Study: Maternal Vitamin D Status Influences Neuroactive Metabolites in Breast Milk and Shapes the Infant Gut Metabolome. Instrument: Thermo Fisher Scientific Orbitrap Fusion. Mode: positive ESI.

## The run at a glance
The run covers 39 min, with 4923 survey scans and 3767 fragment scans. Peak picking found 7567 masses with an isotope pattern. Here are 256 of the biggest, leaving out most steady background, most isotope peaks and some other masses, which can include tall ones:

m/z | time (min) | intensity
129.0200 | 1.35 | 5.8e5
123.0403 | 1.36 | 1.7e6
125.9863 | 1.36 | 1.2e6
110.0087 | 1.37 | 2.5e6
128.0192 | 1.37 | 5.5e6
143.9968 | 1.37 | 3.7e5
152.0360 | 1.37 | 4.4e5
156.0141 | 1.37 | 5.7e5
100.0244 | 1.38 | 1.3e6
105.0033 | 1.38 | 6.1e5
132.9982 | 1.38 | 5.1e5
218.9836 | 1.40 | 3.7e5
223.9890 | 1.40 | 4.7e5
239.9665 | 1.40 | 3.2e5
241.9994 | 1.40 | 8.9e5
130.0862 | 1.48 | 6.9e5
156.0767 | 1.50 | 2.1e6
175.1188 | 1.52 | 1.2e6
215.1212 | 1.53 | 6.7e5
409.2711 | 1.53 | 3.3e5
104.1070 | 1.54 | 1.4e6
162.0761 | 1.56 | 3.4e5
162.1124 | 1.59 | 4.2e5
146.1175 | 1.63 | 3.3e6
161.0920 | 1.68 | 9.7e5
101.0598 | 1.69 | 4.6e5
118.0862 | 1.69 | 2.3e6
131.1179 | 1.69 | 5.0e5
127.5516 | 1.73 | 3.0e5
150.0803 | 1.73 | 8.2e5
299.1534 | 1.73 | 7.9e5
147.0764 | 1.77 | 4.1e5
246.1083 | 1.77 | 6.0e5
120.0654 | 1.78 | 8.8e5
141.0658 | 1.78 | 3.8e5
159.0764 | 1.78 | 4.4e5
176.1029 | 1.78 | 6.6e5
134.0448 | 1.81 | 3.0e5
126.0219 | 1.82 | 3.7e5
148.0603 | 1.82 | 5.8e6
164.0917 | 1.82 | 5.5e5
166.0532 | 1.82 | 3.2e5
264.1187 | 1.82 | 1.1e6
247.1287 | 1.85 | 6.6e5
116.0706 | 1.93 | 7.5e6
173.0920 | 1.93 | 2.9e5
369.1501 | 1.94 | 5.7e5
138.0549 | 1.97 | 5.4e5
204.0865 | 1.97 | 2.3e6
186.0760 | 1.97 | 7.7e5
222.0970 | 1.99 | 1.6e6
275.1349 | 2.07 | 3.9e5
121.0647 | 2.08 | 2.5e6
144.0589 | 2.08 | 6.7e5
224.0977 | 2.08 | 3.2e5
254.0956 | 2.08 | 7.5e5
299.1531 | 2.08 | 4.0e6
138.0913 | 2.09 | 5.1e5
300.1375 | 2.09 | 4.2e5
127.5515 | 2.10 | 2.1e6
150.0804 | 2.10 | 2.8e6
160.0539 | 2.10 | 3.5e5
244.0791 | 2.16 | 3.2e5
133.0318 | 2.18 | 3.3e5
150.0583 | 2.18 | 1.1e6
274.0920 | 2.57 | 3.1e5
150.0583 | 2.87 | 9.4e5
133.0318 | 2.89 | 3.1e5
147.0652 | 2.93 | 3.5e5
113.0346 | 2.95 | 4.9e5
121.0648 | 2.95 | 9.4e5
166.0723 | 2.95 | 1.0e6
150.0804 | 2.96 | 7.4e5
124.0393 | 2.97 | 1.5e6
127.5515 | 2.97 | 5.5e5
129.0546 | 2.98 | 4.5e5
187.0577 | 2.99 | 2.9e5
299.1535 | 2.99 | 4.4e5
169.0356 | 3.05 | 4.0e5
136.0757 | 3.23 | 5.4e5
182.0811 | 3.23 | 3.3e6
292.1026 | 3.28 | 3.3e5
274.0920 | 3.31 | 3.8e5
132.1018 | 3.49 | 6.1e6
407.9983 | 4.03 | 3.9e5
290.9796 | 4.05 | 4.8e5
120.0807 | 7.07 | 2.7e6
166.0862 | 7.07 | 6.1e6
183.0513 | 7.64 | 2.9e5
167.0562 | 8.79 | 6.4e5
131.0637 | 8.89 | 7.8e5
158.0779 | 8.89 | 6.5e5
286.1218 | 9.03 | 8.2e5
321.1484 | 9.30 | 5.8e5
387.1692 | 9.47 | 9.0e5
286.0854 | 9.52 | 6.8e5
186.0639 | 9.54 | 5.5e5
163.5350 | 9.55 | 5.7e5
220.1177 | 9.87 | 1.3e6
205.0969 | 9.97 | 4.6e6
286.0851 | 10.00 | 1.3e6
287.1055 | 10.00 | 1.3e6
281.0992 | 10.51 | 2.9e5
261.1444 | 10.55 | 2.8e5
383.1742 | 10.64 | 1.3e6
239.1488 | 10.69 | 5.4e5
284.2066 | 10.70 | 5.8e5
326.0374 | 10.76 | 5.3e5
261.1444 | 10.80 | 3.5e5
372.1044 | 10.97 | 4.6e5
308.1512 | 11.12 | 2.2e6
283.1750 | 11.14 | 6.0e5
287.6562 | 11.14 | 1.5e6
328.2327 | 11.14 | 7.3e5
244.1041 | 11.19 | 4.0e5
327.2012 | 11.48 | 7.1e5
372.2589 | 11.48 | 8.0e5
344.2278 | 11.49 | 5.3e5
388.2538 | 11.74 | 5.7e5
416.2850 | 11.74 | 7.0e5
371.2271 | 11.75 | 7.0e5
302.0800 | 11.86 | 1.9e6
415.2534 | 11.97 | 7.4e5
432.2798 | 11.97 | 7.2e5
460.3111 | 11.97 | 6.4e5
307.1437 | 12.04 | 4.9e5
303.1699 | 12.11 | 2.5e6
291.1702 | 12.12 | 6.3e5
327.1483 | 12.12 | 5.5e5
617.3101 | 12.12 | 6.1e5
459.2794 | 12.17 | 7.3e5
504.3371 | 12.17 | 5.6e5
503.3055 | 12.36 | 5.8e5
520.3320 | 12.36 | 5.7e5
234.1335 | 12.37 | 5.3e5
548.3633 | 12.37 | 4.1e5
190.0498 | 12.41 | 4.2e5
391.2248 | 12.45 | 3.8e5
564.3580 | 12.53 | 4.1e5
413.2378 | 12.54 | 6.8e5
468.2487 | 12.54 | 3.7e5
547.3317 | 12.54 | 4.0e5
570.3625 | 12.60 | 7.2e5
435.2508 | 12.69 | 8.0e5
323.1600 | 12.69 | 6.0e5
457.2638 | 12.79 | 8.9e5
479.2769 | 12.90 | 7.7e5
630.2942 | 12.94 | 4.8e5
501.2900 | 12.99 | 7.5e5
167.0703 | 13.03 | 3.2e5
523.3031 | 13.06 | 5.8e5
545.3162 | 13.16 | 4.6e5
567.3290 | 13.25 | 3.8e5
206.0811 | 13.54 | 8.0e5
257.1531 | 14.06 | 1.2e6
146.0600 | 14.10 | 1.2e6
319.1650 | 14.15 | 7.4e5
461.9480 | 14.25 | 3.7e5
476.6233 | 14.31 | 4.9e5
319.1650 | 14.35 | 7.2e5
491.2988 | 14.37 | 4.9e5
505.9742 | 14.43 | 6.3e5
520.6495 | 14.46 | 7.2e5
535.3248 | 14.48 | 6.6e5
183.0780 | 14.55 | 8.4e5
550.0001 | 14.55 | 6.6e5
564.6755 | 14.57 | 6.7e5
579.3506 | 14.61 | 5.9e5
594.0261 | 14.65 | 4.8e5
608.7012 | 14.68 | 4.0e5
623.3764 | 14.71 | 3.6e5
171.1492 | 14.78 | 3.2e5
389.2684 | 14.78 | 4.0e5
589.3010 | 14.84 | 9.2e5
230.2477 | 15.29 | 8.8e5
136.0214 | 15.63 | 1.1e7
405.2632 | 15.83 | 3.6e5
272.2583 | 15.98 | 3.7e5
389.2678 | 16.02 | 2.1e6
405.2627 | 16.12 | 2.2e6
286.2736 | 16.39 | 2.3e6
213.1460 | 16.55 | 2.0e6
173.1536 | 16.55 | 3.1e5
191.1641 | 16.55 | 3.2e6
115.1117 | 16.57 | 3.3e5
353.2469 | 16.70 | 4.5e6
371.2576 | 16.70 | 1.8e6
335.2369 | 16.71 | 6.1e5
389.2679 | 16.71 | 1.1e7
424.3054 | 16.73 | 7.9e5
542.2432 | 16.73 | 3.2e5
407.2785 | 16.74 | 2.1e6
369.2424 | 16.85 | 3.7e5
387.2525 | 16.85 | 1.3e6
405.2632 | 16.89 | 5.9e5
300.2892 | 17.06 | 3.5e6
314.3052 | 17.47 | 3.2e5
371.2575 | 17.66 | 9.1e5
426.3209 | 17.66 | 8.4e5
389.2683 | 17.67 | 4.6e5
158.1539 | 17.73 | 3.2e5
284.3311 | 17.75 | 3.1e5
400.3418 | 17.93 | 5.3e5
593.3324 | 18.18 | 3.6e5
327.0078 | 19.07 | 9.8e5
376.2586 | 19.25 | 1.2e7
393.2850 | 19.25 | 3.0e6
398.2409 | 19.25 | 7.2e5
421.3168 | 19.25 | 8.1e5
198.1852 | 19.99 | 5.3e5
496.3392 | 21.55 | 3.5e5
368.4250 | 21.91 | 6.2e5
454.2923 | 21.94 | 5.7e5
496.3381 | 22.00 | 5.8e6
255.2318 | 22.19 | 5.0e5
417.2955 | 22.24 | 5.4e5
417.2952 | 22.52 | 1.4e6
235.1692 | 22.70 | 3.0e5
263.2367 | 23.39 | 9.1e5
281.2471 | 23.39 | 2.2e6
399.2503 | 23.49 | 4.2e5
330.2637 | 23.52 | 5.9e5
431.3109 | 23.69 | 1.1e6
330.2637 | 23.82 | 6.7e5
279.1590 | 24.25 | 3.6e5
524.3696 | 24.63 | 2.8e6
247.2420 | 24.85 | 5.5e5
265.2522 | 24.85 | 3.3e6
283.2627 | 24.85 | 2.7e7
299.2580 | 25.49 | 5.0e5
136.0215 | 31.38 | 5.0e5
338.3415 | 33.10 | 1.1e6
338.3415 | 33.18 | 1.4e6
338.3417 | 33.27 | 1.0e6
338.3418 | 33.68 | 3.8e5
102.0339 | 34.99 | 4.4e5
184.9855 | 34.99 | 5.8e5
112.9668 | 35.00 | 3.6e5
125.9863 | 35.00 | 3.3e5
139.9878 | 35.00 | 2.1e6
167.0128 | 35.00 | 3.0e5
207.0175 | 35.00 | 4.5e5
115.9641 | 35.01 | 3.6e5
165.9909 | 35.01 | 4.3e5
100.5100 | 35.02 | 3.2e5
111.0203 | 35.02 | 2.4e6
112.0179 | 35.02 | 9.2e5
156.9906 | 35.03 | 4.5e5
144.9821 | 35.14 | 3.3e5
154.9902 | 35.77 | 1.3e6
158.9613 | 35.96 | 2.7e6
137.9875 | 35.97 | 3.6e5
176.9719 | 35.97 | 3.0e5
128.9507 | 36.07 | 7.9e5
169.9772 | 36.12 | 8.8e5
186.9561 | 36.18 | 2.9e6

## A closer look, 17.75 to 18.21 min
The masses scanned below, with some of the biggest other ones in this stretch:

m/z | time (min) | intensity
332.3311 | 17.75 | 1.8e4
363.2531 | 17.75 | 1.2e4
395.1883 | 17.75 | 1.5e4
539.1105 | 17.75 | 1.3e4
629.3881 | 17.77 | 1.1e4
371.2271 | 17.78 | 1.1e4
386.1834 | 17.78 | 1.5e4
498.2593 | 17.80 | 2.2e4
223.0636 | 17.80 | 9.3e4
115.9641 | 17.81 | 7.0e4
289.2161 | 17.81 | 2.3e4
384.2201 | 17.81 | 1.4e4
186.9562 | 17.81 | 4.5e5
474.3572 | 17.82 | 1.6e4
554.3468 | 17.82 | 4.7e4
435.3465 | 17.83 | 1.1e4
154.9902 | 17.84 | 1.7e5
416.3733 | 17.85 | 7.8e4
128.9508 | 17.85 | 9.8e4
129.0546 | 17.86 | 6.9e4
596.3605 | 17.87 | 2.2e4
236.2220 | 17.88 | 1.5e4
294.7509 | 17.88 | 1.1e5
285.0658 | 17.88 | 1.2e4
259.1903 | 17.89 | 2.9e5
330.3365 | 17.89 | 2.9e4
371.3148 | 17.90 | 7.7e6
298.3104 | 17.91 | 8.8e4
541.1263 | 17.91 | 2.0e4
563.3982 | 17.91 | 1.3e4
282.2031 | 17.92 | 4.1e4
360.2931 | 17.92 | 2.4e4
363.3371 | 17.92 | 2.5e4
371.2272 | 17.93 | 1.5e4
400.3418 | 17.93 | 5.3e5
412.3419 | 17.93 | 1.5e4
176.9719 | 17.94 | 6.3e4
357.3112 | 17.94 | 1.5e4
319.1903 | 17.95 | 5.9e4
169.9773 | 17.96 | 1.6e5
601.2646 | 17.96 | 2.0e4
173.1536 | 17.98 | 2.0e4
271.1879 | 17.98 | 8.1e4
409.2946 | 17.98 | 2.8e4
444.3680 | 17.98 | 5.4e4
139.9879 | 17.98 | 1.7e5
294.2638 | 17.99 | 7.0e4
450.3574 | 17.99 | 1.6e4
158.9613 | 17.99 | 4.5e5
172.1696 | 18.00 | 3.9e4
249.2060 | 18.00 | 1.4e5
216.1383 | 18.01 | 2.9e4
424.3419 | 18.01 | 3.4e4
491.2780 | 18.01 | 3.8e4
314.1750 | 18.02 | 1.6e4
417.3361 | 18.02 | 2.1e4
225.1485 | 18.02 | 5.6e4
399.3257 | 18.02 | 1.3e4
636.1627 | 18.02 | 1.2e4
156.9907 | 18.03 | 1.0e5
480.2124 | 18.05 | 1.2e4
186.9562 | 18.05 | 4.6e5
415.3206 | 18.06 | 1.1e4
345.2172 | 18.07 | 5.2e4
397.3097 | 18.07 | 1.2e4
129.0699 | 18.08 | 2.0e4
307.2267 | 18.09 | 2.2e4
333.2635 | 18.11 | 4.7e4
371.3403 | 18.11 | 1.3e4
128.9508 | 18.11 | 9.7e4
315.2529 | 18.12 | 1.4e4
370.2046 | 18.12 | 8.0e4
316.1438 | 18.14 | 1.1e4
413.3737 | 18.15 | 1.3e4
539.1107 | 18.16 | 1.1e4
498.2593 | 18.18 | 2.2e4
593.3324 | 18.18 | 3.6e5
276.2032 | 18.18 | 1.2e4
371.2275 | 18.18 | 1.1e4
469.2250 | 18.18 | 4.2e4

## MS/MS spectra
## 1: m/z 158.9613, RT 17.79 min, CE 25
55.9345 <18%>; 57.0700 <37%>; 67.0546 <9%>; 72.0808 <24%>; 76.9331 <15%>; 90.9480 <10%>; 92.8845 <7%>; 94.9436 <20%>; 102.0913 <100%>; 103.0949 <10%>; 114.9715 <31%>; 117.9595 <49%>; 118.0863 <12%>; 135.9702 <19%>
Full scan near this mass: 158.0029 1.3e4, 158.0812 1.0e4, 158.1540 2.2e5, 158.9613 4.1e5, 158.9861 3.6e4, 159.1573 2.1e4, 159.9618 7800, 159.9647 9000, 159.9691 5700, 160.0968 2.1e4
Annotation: Likely salt cluster ion. A better scan would help confirm this. (p = 0.78)

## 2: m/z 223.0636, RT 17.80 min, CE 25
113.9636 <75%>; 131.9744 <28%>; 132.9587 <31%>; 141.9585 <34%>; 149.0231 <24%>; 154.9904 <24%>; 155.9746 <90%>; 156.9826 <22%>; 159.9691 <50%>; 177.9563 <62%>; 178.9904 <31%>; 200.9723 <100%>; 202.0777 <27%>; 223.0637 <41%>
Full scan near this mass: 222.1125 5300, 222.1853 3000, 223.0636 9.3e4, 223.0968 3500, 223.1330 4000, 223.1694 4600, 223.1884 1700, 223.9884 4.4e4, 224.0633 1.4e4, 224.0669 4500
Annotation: Likely inorganic or metal-containing ion. (p = 0.80)

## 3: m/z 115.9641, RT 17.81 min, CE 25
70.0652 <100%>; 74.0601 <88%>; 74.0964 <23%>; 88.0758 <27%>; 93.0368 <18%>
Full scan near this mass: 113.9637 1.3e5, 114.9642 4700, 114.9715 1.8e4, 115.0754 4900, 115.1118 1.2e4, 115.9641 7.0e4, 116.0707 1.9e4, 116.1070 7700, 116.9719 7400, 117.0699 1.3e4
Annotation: Formula: undetermined. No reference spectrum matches.

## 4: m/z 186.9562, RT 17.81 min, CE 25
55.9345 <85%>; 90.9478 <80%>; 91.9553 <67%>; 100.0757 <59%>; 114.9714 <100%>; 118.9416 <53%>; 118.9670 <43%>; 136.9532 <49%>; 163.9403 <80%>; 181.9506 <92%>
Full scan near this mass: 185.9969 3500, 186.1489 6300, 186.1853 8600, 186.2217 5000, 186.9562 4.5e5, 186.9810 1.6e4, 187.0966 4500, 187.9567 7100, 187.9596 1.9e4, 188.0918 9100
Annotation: Likely inorganic or metal-containing ion. (p = 0.80)

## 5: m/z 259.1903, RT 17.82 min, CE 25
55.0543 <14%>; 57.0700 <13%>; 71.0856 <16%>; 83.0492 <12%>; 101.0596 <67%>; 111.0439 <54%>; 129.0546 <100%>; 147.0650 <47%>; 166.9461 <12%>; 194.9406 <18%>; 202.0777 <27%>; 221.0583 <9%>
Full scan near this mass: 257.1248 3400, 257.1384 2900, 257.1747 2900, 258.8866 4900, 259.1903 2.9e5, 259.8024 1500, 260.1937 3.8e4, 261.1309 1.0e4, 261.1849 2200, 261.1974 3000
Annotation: Likely Mono(2-ethylhexyl) adipate, CCCCC(CC)COC(=O)CCCCC(=O)O or a close isomer (C14H26O4, [M+H]+). (p = 0.82).
Chance of each structure for C14H26O4 [M+H]+:
Mono(2-ethylhexyl) adipate, CCCCC(CC)COC(=O)CCCCC(=O)O 0.20
Diisobutyl adipate, CC(C)COC(=O)CCCCC(=O)OCC(C)C 0.04
something else 0.76
Annotated peaks:
55.0543 C4H7+
57.0700 C4H9+
71.0856 C5H11+ (C9H16O4 lost)
83.0492 C5H7O+ (C9H20O3 lost)
101.0596 C5H9O2+ (C9H18O2 lost)
111.0439 C6H7O2+
129.0546 C6H9O3+ (C8H18O lost)
147.0650 C6H11O4+ (C8H16 lost)

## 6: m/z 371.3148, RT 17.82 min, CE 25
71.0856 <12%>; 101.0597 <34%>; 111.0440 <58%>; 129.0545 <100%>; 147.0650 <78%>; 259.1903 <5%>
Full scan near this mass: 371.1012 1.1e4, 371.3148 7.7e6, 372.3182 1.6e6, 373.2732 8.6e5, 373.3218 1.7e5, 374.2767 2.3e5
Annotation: Di(2-ethylhexyl) adipate, C22H42O4, [M+H]+, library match (level 2). SMILES CCCCC(CC)COC(=O)CCCCC(=O)OCC(CC)CCCC No standard was run, so an isomer is possible.
Annotated peaks:
71.0856 C5H11+
101.0597 C5H9O2+
111.0440 C6H7O2+
129.0545 C6H9O3+
147.0650 C6H11O4+
259.1903 C14H27O4+ (C8H16 lost)

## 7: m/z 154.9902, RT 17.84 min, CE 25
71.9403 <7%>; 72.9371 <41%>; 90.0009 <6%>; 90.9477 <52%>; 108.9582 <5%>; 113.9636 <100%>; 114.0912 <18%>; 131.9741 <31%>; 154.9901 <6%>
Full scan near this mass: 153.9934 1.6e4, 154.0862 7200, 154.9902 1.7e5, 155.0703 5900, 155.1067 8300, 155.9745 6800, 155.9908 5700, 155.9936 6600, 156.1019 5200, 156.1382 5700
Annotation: Likely inorganic or metal-containing ion. (p = 0.80)

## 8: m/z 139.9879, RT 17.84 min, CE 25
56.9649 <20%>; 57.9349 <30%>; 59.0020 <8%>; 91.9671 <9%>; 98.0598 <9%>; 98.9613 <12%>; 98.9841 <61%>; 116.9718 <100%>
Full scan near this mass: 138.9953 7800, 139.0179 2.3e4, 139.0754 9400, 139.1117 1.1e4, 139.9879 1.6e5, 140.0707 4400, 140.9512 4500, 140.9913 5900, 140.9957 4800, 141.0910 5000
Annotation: Likely inorganic or metal-containing ion. (p = 0.80)

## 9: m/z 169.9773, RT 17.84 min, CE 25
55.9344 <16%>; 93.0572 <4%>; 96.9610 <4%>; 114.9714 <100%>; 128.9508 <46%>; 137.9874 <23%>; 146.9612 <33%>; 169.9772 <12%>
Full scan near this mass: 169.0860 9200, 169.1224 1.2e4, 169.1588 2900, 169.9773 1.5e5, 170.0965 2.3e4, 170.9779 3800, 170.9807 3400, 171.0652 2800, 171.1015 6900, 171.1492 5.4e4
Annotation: Likely inorganic or metal-containing ion. (p = 0.80)

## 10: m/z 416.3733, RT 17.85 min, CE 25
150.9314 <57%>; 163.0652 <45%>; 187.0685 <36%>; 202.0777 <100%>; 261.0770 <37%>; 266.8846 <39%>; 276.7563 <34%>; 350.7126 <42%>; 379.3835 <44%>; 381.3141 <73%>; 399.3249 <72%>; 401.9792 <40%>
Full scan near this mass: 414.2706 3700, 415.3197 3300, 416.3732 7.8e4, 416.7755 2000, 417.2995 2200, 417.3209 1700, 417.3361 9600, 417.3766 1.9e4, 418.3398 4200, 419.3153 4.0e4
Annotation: Ion formula probably C24H50NO4+. Some main peaks are unassigned, so the spectrum may be mixed.

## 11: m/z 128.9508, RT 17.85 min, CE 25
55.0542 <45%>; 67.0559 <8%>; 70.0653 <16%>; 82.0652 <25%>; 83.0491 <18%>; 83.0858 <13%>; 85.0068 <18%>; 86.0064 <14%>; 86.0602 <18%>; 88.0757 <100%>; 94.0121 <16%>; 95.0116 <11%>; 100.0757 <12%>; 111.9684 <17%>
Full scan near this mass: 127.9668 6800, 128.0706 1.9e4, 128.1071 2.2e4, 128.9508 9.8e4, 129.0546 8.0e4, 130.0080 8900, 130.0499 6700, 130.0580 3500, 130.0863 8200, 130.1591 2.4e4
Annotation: Formula: undetermined. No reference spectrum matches.

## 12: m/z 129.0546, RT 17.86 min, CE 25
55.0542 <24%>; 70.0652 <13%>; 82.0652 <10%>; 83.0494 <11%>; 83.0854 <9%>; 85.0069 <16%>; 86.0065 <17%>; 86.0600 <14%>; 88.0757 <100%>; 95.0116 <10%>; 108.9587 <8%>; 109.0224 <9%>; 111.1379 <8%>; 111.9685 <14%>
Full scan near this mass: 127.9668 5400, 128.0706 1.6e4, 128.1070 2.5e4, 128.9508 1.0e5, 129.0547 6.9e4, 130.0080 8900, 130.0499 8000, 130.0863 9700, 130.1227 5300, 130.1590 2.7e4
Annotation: Small ions: 83.0494 C5H7O+, 55.0542 C4H7+. Formula: undetermined. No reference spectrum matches. The spectrum may be mixed.

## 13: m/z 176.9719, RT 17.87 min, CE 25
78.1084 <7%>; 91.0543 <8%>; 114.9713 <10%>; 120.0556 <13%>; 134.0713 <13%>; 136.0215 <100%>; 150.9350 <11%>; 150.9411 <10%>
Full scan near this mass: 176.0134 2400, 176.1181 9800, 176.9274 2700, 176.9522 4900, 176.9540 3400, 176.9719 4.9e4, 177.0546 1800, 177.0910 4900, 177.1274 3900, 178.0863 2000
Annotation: Formula: undetermined. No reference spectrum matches.

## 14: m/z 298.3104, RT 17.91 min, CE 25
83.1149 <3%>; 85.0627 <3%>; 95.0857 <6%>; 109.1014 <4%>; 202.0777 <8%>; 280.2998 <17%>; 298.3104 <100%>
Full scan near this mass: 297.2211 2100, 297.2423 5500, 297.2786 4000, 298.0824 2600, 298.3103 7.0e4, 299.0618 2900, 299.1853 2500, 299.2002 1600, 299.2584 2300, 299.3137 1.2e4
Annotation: Likely formula C19H39NO ([M+H]+, ion C19H40NO+). (p = 0.91).
Annotated peaks:
95.0857 C7H11+
109.1014 C8H13+
280.2998 C19H38N+ (H2O lost)
298.3104 C19H40NO+ precursor

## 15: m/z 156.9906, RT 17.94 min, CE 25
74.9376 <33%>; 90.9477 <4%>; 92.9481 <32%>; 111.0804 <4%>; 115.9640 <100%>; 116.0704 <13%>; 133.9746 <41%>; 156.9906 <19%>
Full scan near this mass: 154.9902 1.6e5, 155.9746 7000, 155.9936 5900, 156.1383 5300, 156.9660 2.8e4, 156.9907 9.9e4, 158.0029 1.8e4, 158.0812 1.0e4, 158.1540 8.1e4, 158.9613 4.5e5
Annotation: Likely inorganic or metal-containing ion. (p = 0.80)

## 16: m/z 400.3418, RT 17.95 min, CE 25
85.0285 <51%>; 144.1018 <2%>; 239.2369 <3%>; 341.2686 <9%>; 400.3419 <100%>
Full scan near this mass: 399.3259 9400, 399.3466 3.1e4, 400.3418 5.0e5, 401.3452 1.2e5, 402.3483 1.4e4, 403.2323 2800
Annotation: acylcarnitine; CAR 16:0; C23H45NO4; [M+H]+.
Annotated peaks:
85.0285 C4H5O2+
144.1018 C7H14NO2+
239.2369 C16H31O+ (C7H15NO3 lost)
341.2686 C20H37O4+ (C3H9N lost)
400.3419 C23H46NO4+ precursor

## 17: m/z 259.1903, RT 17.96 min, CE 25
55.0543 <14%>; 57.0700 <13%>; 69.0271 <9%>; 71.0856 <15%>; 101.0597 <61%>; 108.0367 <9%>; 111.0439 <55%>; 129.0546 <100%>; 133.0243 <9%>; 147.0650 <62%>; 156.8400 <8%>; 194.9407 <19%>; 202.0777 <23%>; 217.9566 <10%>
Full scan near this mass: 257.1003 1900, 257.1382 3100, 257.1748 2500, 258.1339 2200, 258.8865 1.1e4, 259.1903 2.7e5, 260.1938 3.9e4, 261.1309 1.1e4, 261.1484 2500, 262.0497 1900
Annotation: Likely Mono(2-ethylhexyl) adipate, CCCCC(CC)COC(=O)CCCCC(=O)O or a close isomer (C14H26O4, [M+H]+). (p = 0.80).
Chance of each structure for C14H26O4 [M+H]+:
Mono(2-ethylhexyl) adipate, CCCCC(CC)COC(=O)CCCCC(=O)O 0.20
Diisobutyl adipate, CC(C)COC(=O)CCCCC(=O)OCC(C)C 0.04
something else 0.76
Annotated peaks:
55.0543 C4H7+
57.0700 C4H9+
71.0856 C5H11+ (C9H16O4 lost)
101.0597 C5H9O2+ (C9H18O2 lost)
111.0439 C6H7O2+
129.0546 C6H9O3+ (C8H18O lost)
147.0650 C6H11O4+ (C8H16 lost)

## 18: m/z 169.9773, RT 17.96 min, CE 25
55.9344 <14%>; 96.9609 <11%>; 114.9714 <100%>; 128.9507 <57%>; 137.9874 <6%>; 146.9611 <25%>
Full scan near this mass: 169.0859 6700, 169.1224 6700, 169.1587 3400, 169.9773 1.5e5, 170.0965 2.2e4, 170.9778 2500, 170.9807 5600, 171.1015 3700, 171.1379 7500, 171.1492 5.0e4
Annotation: Likely inorganic or metal-containing ion. (p = 0.80)

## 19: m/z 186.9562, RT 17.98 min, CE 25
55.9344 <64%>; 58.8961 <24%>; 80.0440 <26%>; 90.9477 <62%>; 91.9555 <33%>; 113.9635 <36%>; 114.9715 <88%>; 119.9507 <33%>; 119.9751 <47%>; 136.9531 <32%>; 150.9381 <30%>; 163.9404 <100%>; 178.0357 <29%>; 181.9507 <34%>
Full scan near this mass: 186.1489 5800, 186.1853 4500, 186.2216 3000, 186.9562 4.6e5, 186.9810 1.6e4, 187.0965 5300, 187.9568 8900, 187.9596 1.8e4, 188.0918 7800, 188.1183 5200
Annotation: Likely inorganic or metal-containing ion. (p = 0.80)

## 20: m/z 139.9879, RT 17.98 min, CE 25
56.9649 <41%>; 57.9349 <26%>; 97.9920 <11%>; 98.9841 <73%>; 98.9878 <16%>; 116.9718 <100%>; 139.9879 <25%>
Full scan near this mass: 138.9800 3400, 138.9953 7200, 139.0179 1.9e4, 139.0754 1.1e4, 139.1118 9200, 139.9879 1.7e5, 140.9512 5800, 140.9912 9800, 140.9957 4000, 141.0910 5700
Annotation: Likely inorganic or metal-containing ion. (p = 0.80)

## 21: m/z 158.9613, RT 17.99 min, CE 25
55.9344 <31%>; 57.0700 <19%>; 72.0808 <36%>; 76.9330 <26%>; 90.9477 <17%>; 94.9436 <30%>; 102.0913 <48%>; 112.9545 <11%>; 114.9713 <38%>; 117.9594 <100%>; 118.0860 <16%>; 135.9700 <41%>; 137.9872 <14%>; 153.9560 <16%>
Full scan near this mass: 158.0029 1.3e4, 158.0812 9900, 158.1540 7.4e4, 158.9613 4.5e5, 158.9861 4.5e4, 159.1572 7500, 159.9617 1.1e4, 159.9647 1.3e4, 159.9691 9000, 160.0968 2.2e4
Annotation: Likely salt cluster ion. (p = 0.80)

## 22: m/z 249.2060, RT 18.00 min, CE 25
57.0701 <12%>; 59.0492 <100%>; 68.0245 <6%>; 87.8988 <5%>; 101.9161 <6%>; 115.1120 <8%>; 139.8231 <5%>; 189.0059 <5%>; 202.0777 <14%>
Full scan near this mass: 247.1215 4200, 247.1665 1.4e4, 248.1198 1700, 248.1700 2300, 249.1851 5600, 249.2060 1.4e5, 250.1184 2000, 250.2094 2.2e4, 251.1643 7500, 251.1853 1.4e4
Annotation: Likely formula C13H28O4 ([M+H]+, ion C13H29O4+). (p = 0.96). Likely class: Organooxygen compounds.
Chance of each structure for C13H28O4 [M+H]+:
Tri(propylene glycol) butyl ether, CCCCOCC(C)OCC(C)OCC(C)O 0.11
2-[2-(2-butoxypropoxy)propoxy]propan-1-ol, CCCCOC(C)COC(C)COC(C)CO 0.04
3-[3-(3-butoxypropoxy)propoxy]propan-1-ol, CCCCOCCCOCCCOCCCO 0.03
something else 0.82
Annotated peaks:
57.0701 C4H9+ (C9H20O4 lost)
59.0492 C3H7O+ (C10H22O3 lost)
115.1120 C7H15O+ (C6H14O3 lost)

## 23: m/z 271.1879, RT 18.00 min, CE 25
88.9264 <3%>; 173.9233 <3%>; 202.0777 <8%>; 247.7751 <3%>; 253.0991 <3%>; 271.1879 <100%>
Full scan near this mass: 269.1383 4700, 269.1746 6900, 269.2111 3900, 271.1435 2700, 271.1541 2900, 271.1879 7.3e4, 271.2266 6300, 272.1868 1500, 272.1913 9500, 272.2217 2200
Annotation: Appears at about the same time as scan 22, and the two masses fit one molecule, C13H28O4, as [M+H]+ there and [M+Na]+ here. So this ion is probably C13H28NaO4+.

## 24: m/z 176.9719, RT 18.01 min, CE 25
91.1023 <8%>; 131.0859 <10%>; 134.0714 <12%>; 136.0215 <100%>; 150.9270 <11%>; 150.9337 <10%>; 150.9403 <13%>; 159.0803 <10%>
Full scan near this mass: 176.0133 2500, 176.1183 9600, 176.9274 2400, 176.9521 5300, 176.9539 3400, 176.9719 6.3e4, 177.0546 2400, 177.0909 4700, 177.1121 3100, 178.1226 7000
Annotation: Formula: undetermined. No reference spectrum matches.

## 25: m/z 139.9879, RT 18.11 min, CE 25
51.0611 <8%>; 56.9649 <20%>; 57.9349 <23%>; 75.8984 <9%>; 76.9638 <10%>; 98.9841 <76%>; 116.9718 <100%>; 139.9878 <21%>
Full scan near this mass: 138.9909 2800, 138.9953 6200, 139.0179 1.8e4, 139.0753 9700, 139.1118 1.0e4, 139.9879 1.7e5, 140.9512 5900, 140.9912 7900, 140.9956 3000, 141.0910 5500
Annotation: Likely inorganic or metal-containing ion. (p = 0.80)

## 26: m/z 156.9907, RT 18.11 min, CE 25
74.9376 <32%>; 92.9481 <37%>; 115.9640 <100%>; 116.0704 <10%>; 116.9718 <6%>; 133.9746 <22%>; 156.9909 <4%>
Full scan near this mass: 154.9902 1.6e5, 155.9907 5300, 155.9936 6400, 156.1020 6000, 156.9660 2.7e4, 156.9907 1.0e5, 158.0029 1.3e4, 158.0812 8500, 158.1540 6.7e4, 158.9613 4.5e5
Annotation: Likely inorganic or metal-containing ion. (p = 0.80)

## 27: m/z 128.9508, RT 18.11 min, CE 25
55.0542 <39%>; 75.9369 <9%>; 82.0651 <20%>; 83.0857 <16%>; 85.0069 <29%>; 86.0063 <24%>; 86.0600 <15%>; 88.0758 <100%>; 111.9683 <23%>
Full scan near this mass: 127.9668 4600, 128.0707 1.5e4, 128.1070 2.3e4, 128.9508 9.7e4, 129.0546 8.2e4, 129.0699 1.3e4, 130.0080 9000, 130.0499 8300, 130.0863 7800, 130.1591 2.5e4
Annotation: Formula: undetermined. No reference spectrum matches. The spectrum may be mixed.

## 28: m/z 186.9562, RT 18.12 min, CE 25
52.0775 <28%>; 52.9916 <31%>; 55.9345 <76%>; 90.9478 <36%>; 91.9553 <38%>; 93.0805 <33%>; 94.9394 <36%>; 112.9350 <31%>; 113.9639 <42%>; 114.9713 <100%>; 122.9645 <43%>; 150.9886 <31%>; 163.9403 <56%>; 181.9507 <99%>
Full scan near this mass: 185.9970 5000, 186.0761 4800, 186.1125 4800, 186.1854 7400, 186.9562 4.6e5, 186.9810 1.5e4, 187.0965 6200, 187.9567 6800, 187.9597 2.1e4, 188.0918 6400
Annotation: Likely inorganic or metal-containing ion. (p = 0.80)

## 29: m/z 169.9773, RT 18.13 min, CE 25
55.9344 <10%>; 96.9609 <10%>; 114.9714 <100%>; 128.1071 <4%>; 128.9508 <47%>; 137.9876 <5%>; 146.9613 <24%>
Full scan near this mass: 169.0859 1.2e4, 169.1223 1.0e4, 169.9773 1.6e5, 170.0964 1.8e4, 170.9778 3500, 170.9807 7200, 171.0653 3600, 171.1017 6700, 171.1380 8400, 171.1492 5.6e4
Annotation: Likely inorganic or metal-containing ion. (p = 0.80)

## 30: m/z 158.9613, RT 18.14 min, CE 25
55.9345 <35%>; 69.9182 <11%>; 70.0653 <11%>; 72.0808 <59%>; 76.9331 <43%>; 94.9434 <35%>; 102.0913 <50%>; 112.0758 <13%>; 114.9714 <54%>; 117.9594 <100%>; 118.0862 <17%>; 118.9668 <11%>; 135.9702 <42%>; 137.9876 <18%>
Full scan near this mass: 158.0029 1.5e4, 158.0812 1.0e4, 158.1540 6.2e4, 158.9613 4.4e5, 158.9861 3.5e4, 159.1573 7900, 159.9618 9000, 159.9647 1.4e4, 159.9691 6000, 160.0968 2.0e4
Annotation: Likely salt cluster ion. (p = 0.80)

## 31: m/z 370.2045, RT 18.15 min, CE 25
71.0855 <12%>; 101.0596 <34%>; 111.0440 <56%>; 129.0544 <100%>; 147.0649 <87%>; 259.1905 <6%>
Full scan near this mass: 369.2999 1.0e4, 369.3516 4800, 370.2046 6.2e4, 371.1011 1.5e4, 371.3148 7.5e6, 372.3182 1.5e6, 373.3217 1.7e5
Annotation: Likely magnesium adduct ion: MgC15H33NO6Na+. (p = 0.55)

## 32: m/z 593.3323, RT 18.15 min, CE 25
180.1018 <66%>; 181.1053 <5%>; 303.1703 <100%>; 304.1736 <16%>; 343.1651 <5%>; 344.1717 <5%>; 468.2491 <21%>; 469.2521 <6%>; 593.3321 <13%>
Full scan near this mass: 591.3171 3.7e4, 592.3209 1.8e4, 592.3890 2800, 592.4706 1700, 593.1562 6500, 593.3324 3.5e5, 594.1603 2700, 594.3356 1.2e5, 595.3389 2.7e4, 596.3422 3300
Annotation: Likely formula C33H44N4O6 ([M+H]+, ion C33H45N4O6+). (p = 0.98).
Chance of each structure for C33H44N4O6 [M+H]+:
Urobilinogen, CCC1=C(C)C(Cc2[nH]c(Cc3[nH]c(CC4NC(=O)C(C)=C4CC)c(C)c3CCC(=O)O)c(CCC(=O)O)c2C)NC1=O 0.47
CCC1=C(C)C(Cc2[nH]c(Cc3[nH]c(CC4NC(=O)C(CC)=C4C)c(C)c3CCC(=O)O)c(CCC(=O)O)c2C)NC1=O 0.14
something else 0.39
Annotated peaks:
180.1018 C10H14NO2+
303.1703 C17H23N2O3+
343.1651 C19H23N2O4+
468.2491 C26H34N3O5+ (C7H11NO lost)
593.3321 C33H45N4O6+ precursor

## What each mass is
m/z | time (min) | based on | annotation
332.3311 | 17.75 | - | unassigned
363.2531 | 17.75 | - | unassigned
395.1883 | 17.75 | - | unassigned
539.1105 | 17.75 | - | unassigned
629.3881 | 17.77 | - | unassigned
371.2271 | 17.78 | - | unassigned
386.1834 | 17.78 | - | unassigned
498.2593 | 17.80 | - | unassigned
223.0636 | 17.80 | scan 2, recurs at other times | probably an inorganic or metal-containing ion (perhaps background, or a peak's tail)
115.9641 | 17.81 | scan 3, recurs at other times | unassigned (perhaps background, or a peak's tail)
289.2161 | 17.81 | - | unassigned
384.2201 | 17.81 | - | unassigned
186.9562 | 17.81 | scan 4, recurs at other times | probably an inorganic or metal-containing ion (perhaps background, or a peak's tail)
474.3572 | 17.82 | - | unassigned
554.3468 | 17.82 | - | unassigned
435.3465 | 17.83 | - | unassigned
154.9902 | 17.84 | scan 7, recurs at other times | probably an inorganic or metal-containing ion (perhaps background, or a peak's tail)
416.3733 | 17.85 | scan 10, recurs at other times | tentatively C24H50NO4+ (the spectrum may be mixed) (perhaps background, or a peak's tail)
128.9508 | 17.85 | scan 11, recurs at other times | unassigned (perhaps background, or a peak's tail)
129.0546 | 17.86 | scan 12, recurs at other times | unassigned (perhaps background, or a peak's tail)
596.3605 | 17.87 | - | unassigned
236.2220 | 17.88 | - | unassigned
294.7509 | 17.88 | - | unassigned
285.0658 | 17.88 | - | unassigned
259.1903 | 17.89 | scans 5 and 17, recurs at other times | likely Mono(2-ethylhexyl) adipate or an isomer, C14H26O4 [M+H]+, usually a lab contaminant (perhaps background, or a peak's tail)
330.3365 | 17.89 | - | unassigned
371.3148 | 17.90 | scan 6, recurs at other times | putatively Di(2-ethylhexyl) adipate, C22H42O4 [M+H]+, usually a lab contaminant (perhaps background, or a peak's tail)
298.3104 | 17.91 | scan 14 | probably C19H39NO [M+H]+
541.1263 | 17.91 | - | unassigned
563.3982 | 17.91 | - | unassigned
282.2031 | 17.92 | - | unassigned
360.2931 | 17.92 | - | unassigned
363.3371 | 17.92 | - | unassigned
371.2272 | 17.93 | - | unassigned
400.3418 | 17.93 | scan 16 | CAR 16:0, C23H45NO4 [M+H]+
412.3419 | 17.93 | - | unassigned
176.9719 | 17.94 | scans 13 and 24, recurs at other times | unassigned (perhaps background, or a peak's tail)
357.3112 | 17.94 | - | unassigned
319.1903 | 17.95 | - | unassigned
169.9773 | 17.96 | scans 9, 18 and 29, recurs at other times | probably an inorganic or metal-containing ion (perhaps background, or a peak's tail)
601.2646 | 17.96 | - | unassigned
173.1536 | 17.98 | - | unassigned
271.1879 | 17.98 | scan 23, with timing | probably [M+Na]+ of the molecule that gives 249.2060 (C13H28O4)
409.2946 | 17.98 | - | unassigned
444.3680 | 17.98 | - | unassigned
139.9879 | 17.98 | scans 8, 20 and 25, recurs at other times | probably an inorganic or metal-containing ion (perhaps background, or a peak's tail)
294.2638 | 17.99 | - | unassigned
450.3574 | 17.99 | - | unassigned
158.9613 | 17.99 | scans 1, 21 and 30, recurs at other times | probably a salt cluster ion (perhaps background, or a peak's tail)
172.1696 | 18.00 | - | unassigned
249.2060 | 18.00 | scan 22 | probably C13H28O4 [M+H]+
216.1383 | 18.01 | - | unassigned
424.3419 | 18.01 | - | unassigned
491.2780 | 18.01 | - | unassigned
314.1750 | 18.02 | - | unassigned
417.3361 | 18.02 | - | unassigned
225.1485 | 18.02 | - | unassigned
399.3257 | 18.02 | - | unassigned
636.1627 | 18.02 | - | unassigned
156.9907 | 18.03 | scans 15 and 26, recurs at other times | probably an inorganic or metal-containing ion (perhaps background, or a peak's tail)
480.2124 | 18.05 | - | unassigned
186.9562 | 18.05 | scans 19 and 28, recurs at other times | probably an inorganic or metal-containing ion (perhaps background, or a peak's tail)
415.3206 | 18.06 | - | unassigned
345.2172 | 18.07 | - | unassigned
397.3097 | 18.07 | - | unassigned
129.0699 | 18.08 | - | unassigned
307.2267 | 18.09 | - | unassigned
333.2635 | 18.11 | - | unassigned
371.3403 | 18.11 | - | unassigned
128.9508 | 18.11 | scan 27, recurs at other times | unassigned (perhaps background, or a peak's tail)
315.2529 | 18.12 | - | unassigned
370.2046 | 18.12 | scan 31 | probably a magnesium adduct ion
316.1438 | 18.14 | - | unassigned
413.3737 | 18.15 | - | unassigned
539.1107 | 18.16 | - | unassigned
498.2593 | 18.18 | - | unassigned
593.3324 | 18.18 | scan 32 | probably C33H44N4O6 [M+H]+
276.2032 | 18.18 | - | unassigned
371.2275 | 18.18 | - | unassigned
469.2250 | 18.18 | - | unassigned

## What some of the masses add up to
- At 18.00 min, 2 masses probably come from one molecule, C13H28O4: 249.2060 [M+H]+ and 271.1879 [M+Na]+.